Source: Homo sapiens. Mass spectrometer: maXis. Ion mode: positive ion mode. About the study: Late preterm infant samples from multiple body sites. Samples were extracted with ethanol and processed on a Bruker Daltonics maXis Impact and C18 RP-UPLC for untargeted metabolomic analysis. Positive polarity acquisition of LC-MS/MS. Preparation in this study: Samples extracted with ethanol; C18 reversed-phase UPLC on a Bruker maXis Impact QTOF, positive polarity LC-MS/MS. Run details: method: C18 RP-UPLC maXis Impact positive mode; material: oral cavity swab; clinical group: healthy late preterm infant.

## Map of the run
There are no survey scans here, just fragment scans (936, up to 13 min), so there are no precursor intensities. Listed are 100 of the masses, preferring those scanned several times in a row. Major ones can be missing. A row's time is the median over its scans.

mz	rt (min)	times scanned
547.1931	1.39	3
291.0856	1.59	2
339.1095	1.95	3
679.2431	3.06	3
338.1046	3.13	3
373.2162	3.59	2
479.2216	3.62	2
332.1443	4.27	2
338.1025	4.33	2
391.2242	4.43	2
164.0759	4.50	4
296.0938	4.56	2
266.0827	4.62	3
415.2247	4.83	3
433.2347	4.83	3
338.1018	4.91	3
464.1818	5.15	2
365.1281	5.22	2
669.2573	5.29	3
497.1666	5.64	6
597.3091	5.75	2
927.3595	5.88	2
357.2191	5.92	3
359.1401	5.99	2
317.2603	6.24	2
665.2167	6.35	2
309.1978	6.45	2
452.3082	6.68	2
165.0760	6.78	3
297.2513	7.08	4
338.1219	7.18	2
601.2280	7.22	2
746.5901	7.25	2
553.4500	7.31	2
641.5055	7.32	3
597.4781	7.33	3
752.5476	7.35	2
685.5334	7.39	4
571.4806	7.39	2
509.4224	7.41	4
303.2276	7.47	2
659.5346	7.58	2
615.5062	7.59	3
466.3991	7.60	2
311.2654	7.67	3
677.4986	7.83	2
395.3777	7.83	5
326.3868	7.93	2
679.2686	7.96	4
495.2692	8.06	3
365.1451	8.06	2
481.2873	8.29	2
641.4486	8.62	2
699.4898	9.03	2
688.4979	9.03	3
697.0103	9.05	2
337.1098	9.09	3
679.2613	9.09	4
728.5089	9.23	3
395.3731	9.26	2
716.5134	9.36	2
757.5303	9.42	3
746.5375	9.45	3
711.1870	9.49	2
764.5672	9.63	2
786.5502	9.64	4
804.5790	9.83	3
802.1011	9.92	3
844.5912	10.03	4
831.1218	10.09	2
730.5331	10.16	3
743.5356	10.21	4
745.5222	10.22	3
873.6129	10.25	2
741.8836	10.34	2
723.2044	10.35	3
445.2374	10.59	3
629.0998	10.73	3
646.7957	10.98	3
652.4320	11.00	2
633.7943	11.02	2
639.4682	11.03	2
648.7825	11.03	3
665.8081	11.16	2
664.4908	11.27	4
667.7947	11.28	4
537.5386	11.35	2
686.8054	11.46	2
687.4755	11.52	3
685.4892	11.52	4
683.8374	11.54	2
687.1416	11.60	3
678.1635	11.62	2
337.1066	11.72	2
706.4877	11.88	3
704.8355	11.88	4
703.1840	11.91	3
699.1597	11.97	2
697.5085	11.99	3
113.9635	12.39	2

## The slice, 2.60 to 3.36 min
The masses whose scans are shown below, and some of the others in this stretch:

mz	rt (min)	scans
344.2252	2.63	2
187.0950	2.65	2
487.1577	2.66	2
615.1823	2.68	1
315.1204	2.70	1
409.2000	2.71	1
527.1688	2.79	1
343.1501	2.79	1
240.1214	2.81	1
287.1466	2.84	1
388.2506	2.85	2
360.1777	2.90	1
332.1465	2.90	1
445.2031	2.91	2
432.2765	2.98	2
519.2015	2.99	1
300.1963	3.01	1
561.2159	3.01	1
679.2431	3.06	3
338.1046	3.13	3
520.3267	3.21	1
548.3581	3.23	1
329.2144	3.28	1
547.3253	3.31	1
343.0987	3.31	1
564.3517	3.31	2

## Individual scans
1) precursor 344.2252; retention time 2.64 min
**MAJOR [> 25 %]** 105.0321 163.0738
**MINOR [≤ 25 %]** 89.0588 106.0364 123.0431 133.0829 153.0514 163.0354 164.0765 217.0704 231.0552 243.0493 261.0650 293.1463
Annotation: [M+NH4]+ of C14H30O8, probably heptaethylene glycol, OCCOCCOCCOCCOCCOCCOCCO. Estimated probability 0.79. Class: Organooxygen compounds. This scan alone may not settle the call.
Structure candidates for C14H30O8 [M+NH4]+, most likely first:
- 79% heptaethylene glycol, OCCOCCOCCOCCOCCOCCOCCO
- 21% something else
Peak formulas, by exact mass:
- 163.0738 = C10H11O2+
- 105.0321 = C7H5O+
- 89.0588 = C4H9O2+

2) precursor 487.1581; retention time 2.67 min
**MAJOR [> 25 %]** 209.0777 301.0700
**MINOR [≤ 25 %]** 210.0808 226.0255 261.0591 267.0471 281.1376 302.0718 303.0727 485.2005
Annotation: Formula candidates: C18H32O13P+ 0.10. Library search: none.

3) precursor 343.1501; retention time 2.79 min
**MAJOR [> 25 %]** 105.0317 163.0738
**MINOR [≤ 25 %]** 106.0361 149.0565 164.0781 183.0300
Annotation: Tentatively Di(propylene glycol) dibenzoate, CC(COCC(C)OC(=O)c1ccccc1)OC(=O)c1ccccc1 (C20H22O5, [M+H]+). Estimated probability 0.61. Class: Benzene and substituted derivatives.
Structure candidates for C20H22O5 [M+H]+, most likely first:
- 61% Di(propylene glycol) dibenzoate, CC(COCC(C)OC(=O)c1ccccc1)OC(=O)c1ccccc1
- 11% 2-(2-benzoyloxypropoxy)propyl benzoate, CC(COC(=O)c1ccccc1)OCC(C)OC(=O)c1ccccc1
- 10% 3-(3-benzoyloxypropoxy)propyl benzoate, O=C(OCCCOCCCOC(=O)c1ccccc1)c1ccccc1
- 9% 2-(1-benzoyloxypropan-2-yloxy)propyl benzoate, CC(COC(=O)c1ccccc1)OC(C)COC(=O)c1ccccc1
- 9% something else
Peak formulas, by exact mass:
- 163.0738 = C10H11O2+ (loss of C10H12O3)
- 105.0317 = C7H5O+

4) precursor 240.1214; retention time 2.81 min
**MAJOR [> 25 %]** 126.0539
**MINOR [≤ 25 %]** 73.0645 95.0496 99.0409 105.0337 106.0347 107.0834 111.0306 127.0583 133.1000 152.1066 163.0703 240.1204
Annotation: Best ion formula, uncertain: C12H18NO4+. Estimated probability 0.62.
Peak formulas, by exact mass:
- 240.1204 = precursor
- 126.0539 = C6H8NO2+ (loss of C6H10O2)
- 105.0337 = C7H5O+ (loss of C5H13NO3)
- 95.0496 = C6H7O+ (loss of C6H11NO3)

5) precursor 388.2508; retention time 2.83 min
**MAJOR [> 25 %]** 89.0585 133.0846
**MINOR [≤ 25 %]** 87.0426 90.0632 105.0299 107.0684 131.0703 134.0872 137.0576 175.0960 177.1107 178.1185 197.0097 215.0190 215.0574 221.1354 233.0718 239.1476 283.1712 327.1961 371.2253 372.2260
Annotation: [M+NH4]+ of C16H34O9, probably Octaethylene glycol, OCCOCCOCCOCCOCCOCCOCCOCCO. Estimated probability 0.87. Class: Organooxygen compounds.
Structure candidates for C16H34O9 [M+NH4]+, most likely first:
- 87% Octaethylene glycol, OCCOCCOCCOCCOCCOCCOCCOCCO
- 13% something else
Peak formulas, by exact mass:
- 371.2253 = C16H35O9+ (loss of NH3)
- 177.1107 = C8H17O4+
- 133.0846 = C6H13O3+
- 89.0585 = C4H9O2+

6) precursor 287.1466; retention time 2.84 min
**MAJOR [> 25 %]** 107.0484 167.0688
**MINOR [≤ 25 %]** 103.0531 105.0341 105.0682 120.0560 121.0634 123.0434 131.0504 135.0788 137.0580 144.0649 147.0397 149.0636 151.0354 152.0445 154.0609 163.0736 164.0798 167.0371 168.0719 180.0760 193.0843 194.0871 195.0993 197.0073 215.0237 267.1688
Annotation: Tentatively COc1cc(CCCO)cc(OC)c1OC(CO)CO (C14H22O6, [M+H]+). Estimated probability 0.63. Class: Benzene and substituted derivatives.
Structure candidates for C14H22O6 [M+H]+, most likely first:
- 63% COc1cc(CCCO)cc(OC)c1OC(CO)CO
- 37% something else
Peak formulas, by exact mass:
- 195.0993 = C11H15O3+ (loss of C3H8O3)
- 193.0843 = C11H13O3+
- 167.0688 = C9H11O3+ (loss of C5H12O3)
- 137.0580 = C8H9O2+ (loss of C6H14O4)
- 135.0788 = C9H11O+ (loss of C5H12O5)
- 123.0434 = C7H7O2+ (loss of C7H16O4)
- 107.0484 = C7H7O+ (loss of C7H16O5)
- 105.0682 = C8H9+ (loss of C6H14O6)

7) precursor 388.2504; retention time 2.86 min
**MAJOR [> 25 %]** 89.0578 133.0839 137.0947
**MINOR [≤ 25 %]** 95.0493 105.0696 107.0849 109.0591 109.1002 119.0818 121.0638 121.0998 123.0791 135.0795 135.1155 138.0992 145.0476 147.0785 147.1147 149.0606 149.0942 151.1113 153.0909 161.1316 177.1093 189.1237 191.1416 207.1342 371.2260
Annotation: [M+NH4]+ of C16H34O9, probably Octaethylene glycol, OCCOCCOCCOCCOCCOCCOCCOCCO. Estimated probability 0.80. Class: Organooxygen compounds. This scan alone may not settle the call.
Structure candidates for C16H34O9 [M+NH4]+, most likely first:
- 80% Octaethylene glycol, OCCOCCOCCOCCOCCOCCOCCOCCO
- 20% something else
Peak formulas, by exact mass:
- 371.2260 = C16H35O9+ (loss of NH3)
- 191.1416 = C13H19O+
- 177.1093 = C8H17O4+
- 161.1316 = C12H17+
- 153.0909 = C9H13O2+
- 151.1113 = C10H15O+
- 149.0942 = C10H13O+
- 149.0606 = C9H9O2+
- 147.1147 = C11H15+
- 147.0785 = C10H11O+
- 145.0476 = C6H9O4+
- 137.0947 = C9H13O+
- 135.1155 = C10H15+
- 135.0795 = C9H11O+
- 133.0839 = C6H13O3+
- 123.0791 = C8H11O+
- 121.0998 = C9H13+
- 121.0638 = C8H9O+
- 109.1002 = C8H13+
- 107.0849 = C8H11+
- 105.0696 = C8H9+
- 95.0493 = C6H7O+
- 89.0578 = C4H9O2+

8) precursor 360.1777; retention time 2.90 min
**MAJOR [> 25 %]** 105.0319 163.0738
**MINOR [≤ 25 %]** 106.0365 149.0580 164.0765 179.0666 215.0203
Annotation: Tentatively Di(propylene glycol) dibenzoate, CC(COCC(C)OC(=O)c1ccccc1)OC(=O)c1ccccc1 (C20H22O5, [M+NH4]+). Estimated probability 0.63.
Structure candidates for C20H22O5 [M+NH4]+, most likely first:
- 63% Di(propylene glycol) dibenzoate, CC(COCC(C)OC(=O)c1ccccc1)OC(=O)c1ccccc1
- 14% 2-(2-benzoyloxypropoxy)propyl benzoate, CC(COC(=O)c1ccccc1)OCC(C)OC(=O)c1ccccc1
- 6% 2-(1-benzoyloxypropan-2-yloxy)propyl benzoate, CC(COC(=O)c1ccccc1)OC(C)COC(=O)c1ccccc1
- 4% 3-(3-benzoyloxypropoxy)propyl benzoate, O=C(OCCCOCCCOC(=O)c1ccccc1)c1ccccc1
- 13% something else
Peak formulas, by exact mass:
- 163.0738 = C10H11O2+ (loss of C10H15NO3)
- 105.0319 = C7H5O+

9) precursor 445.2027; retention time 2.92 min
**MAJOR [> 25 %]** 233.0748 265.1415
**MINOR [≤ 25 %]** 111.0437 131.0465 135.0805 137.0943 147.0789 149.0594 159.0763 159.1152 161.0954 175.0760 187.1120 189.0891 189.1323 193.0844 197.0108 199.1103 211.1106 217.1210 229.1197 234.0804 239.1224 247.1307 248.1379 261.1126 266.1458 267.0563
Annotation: [M+H]+ of C21H32O10; a weak lead is dihydrophaseic acid 4-O-glucoside, CC(C=CC1(O)C2(C)COC1(C)CC(OC1OC(CO)C(O)C(O)C1O)C2)=CC(=O)O or something close to it. Estimated probability 0.67. Class: Prenol lipids.
Peak formulas, by exact mass:
- 265.1415 = C15H21O4+ (loss of C6H12O6)
- 247.1307 = C15H19O3+ (loss of C6H14O7)
- 229.1197 = C15H17O2+
- 217.1210 = C14H17O2+
- 211.1106 = C15H15O+
- 199.1103 = C14H15O+
- 193.0844 = C11H13O3+
- 189.0891 = C12H13O2+
- 187.1120 = C13H15O+
- 175.0760 = C11H11O2+
- 161.0954 = C11H13O+
- 159.1152 = C12H15+
- 149.0594 = C9H9O2+
- 147.0789 = C10H11O+
- 137.0943 = C9H13O+
- 135.0805 = C9H11O+
- 111.0437 = C6H7O2+

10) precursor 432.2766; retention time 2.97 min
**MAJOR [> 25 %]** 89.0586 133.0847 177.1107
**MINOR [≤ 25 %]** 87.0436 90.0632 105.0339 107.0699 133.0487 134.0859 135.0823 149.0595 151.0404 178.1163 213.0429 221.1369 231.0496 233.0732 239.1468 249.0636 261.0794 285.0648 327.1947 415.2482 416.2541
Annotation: [M+NH4]+ of C18H38O10, probably Nonaethylene glycol, OCCOCCOCCOCCOCCOCCOCCOCCOCCO. Estimated probability 0.78. Class: Organooxygen compounds.
Structure candidates for C18H38O10 [M+NH4]+, most likely first:
- 78% Nonaethylene glycol, OCCOCCOCCOCCOCCOCCOCCOCCOCCO
- 22% something else
Peak formulas, by exact mass:
- 415.2482 = C18H39O10+ (loss of NH3)
- 261.0794 = C7H17O10+ (loss of C11H25N)
- 221.1369 = C10H21O5+
- 177.1107 = C8H17O4+
- 149.0595 = C9H9O2+
- 133.0847 = C6H13O3+
- 105.0339 = C7H5O+
- 89.0586 = C4H9O2+

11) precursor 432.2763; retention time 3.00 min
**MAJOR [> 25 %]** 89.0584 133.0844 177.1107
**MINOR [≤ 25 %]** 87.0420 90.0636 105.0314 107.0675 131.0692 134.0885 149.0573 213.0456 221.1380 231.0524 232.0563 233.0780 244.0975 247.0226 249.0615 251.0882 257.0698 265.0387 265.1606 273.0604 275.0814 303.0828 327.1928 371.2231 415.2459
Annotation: [M+NH4]+ of C18H38O10, probably Nonaethylene glycol, OCCOCCOCCOCCOCCOCCOCCOCCOCCO. Estimated probability 0.78.
Structure candidates for C18H38O10 [M+NH4]+, most likely first:
- 78% Nonaethylene glycol, OCCOCCOCCOCCOCCOCCOCCOCCOCCO
- 22% something else
Peak formulas, by exact mass:
- 221.1380 = C10H21O5+
- 177.1107 = C8H17O4+
- 149.0573 = C9H9O2+
- 133.0844 = C6H13O3+
- 89.0584 = C4H9O2+

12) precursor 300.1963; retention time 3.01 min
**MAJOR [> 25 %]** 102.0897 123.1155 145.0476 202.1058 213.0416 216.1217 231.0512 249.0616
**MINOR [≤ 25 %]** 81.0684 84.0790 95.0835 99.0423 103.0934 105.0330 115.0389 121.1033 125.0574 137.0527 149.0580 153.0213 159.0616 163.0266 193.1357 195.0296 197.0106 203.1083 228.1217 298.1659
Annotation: Small ions: 84.0790 C5H10N+. Possible markers: 84.0790 (lysine or pipecolate immonium). No formula scored well. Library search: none.

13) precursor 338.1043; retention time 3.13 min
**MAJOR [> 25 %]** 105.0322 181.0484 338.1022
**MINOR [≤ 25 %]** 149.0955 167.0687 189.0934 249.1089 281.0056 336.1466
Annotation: Tentatively Diethylene glycol dibenzoate, O=C(OCCOCCOC(=O)c1ccccc1)c1ccccc1 (C18H18O5, [M+Na]+). The selected precursor is its M+1 isotope peak. Estimated probability 0.53.

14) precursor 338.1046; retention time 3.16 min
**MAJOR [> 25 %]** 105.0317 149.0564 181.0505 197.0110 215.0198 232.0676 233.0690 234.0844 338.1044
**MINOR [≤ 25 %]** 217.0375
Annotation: Tentatively Diethylene glycol dibenzoate, O=C(OCCOCCOC(=O)c1ccccc1)c1ccccc1 (C18H18O5, [M+Na]+). The selected precursor is its M+1 isotope peak. Estimated probability 0.63.

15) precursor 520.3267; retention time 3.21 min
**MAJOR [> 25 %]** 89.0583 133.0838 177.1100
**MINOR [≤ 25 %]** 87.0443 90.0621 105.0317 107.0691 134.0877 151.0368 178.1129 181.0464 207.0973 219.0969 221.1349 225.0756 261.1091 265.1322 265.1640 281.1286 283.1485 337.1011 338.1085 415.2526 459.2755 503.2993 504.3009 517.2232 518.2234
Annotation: [M+NH4]+ of C22H46O12, probably undecaethylene glycol, OCCOCCOCCOCCOCCOCCOCCOCCOCCOCCOCCO. This scan alone may not settle the call. Estimated probability 0.76.
Structure candidates for C22H46O12 [M+NH4]+, most likely first:
- 76% undecaethylene glycol, OCCOCCOCCOCCOCCOCCOCCOCCOCCOCCOCCO
- 4% CCOC(O)COCCOCCOCCOCCOCCOCCOCCOCCOCCO
- 20% something else
Peak formulas, by exact mass:
- 503.2993 = C22H47O12+ (loss of NH3)
- 221.1349 = C10H21O5+
- 177.1100 = C8H17O4+
- 133.0838 = C6H13O3+
- 89.0583 = C4H9O2+
- 87.0443 = C4H7O2+

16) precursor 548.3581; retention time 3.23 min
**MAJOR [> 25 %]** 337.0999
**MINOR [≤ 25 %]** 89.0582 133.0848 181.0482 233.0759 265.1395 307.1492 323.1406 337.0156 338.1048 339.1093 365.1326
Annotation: Best ion formula, uncertain: C24H54NO12+. This scan alone may not settle the call. Some main peaks are unassigned, so the spectrum may be mixed.

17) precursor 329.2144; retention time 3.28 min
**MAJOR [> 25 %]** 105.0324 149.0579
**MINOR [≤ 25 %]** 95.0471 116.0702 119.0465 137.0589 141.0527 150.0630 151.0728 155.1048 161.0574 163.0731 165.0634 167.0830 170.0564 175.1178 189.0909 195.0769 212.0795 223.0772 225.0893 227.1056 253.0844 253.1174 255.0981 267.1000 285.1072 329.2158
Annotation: Best ion formula, uncertain: C15H29N4O4+. Estimated probability 0.71.
Structure candidates for C15H28N4O4 [M+H]+, most likely first:
- 15% CCCCCC(=O)CCC(=O)NC(CCCNC(=N)N)C(=O)O (in silico)
- 85% something else
Peak formulas, by exact mass:
- 170.0564 = C6H8N3O3+ (loss of C9H21NO)
- 155.1048 = C9H15O2+ (loss of C6H14N4O2)
- 149.0579 = C9H9O2+
- 137.0589 = C8H9O2+ (loss of C7H20N4O2)
- 105.0324 = C7H5O+

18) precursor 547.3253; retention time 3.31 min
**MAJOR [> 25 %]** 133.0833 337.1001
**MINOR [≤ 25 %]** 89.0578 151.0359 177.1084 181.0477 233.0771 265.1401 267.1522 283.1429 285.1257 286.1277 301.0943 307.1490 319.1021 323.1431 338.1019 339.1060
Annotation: [M+H]+ of C24H50O13, probably dodecaethylene glycol, OCCOCCOCCOCCOCCOCCOCCOCCOCCOCCOCCOCCO. Estimated probability 0.84. Class: Organooxygen compounds.
Structure candidates for C24H50O13 [M+H]+, most likely first:
- 84% dodecaethylene glycol, OCCOCCOCCOCCOCCOCCOCCOCCOCCOCCOCCOCCO
- 16% something else
Peak formulas, by exact mass:
- 337.1001 = C9H21O13+
- 233.0771 = C13H13O4+
- 181.0477 = C9H9O4+
- 89.0578 = C4H9O2+

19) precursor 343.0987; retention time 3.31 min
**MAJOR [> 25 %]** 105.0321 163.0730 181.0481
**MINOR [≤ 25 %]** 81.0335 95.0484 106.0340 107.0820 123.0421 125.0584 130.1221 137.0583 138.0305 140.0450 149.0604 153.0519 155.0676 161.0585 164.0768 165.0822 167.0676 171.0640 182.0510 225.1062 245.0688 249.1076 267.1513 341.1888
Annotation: [M+H-H2O]+ of C15H20O10; a weak lead is COc1cc(C(=O)OCC2OC(O)C(O)C(O)C2O)cc(OC)c1O or something close to it. Estimated probability 0.51.
Structure candidates for C15H20O10 [M+H-H2O]+, most likely first:
- 42% COc1cc(C(=O)OCC2OC(O)C(O)C(O)C2O)cc(OC)c1O
- 8% Benzoic acid + 1O, 2MeO, O-Hex, COc1cc(C(=O)OC2OC(CO)C(O)C(O)C2O)cc(OC)c1O
- 3% COc1cc(C(=O)OC2C(O)OC(CO)C(O)C2O)cc(OC)c1O
- 3% COc1cc(C(=O)OC2C(O)C(O)OC(CO)C2O)cc(OC)c1O (in silico)
- 44% something else
Peak formulas, by exact mass:
- 181.0481 = C9H9O4+ (loss of C6H10O5)
- 171.0640 = C8H11O4+ (loss of C7H8O5)
- 163.0730 = C10H11O2+ (loss of C5H8O7)
- 155.0676 = C8H11O3+ (loss of C7H8O6)
- 137.0583 = C8H9O2+
- 105.0321 = C7H5O+

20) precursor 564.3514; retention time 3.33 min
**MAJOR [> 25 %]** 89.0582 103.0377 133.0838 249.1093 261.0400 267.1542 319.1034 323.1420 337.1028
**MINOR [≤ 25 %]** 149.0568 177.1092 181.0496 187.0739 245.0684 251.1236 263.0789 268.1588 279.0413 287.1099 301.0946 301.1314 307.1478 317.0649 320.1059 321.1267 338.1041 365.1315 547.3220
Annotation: Comes out with scan 18, and the two masses fit one molecule, C24H50O13, as [M+H]+ there and [M+NH4]+ here. Likely dodecaethylene glycol, OCCOCCOCCOCCOCCOCCOCCOCCOCCOCCOCCOCCO or a close isomer (C24H50O13, [M+NH4]+).

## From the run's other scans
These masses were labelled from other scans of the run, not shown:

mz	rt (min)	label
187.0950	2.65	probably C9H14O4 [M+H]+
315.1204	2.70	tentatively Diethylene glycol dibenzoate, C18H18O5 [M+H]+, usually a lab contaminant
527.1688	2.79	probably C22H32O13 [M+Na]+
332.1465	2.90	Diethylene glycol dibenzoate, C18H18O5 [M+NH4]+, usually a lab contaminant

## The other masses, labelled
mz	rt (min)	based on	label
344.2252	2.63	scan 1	likely heptaethylene glycol, C14H30O8 [M+NH4]+, usually a lab contaminant
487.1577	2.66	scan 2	unknown
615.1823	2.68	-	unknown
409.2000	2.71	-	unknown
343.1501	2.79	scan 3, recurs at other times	tentatively Di(propylene glycol) dibenzoate, C20H22O5 [M+H]+, usually a lab contaminant (perhaps background, or a peak's tail)
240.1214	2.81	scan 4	tentatively C12H18NO4+
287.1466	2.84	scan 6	tentatively COc1cc(CCCO)cc(OC)c1OC(CO)CO, C14H22O6 [M+H]+
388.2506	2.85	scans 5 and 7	likely Octaethylene glycol, C16H34O9 [M+NH4]+, usually a lab contaminant
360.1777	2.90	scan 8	tentatively Di(propylene glycol) dibenzoate, C20H22O5 [M+NH4]+, usually a lab contaminant
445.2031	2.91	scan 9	tentatively dihydrophaseic acid 4-O-glucoside or an isomer, C21H32O10 [M+H]+
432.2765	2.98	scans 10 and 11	likely Nonaethylene glycol, C18H38O10 [M+NH4]+, usually a lab contaminant
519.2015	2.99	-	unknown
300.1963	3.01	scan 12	unknown
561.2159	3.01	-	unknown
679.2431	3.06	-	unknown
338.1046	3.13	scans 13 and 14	perhaps an isotope peak of C18H18NaO5+
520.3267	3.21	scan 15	likely undecaethylene glycol, C22H46O12 [M+NH4]+, usually a lab contaminant
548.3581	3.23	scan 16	tentatively C24H54NO12+ (the spectrum may be mixed)
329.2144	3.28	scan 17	tentatively C15H29N4O4+
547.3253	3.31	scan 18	likely dodecaethylene glycol, C24H50O13 [M+H]+, usually a lab contaminant
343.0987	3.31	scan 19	tentatively COc1cc(C(=O)OCC2OC(O)C(O)C(O)C2O)cc(OC)c1O or an isomer, C15H20O10 [M+H-H2O]+
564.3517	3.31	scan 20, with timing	probably [M+NH4]+ of the molecule that gives 547.3253 (likely dodecaethylene glycol), usually a lab contaminant

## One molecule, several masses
- At 3.31 min, 2 masses probably come from one molecule, likely dodecaethylene glycol (C24H50O13), usually a lab contaminant: 547.3253 [M+H]+ and 564.3517 [M+NH4]+.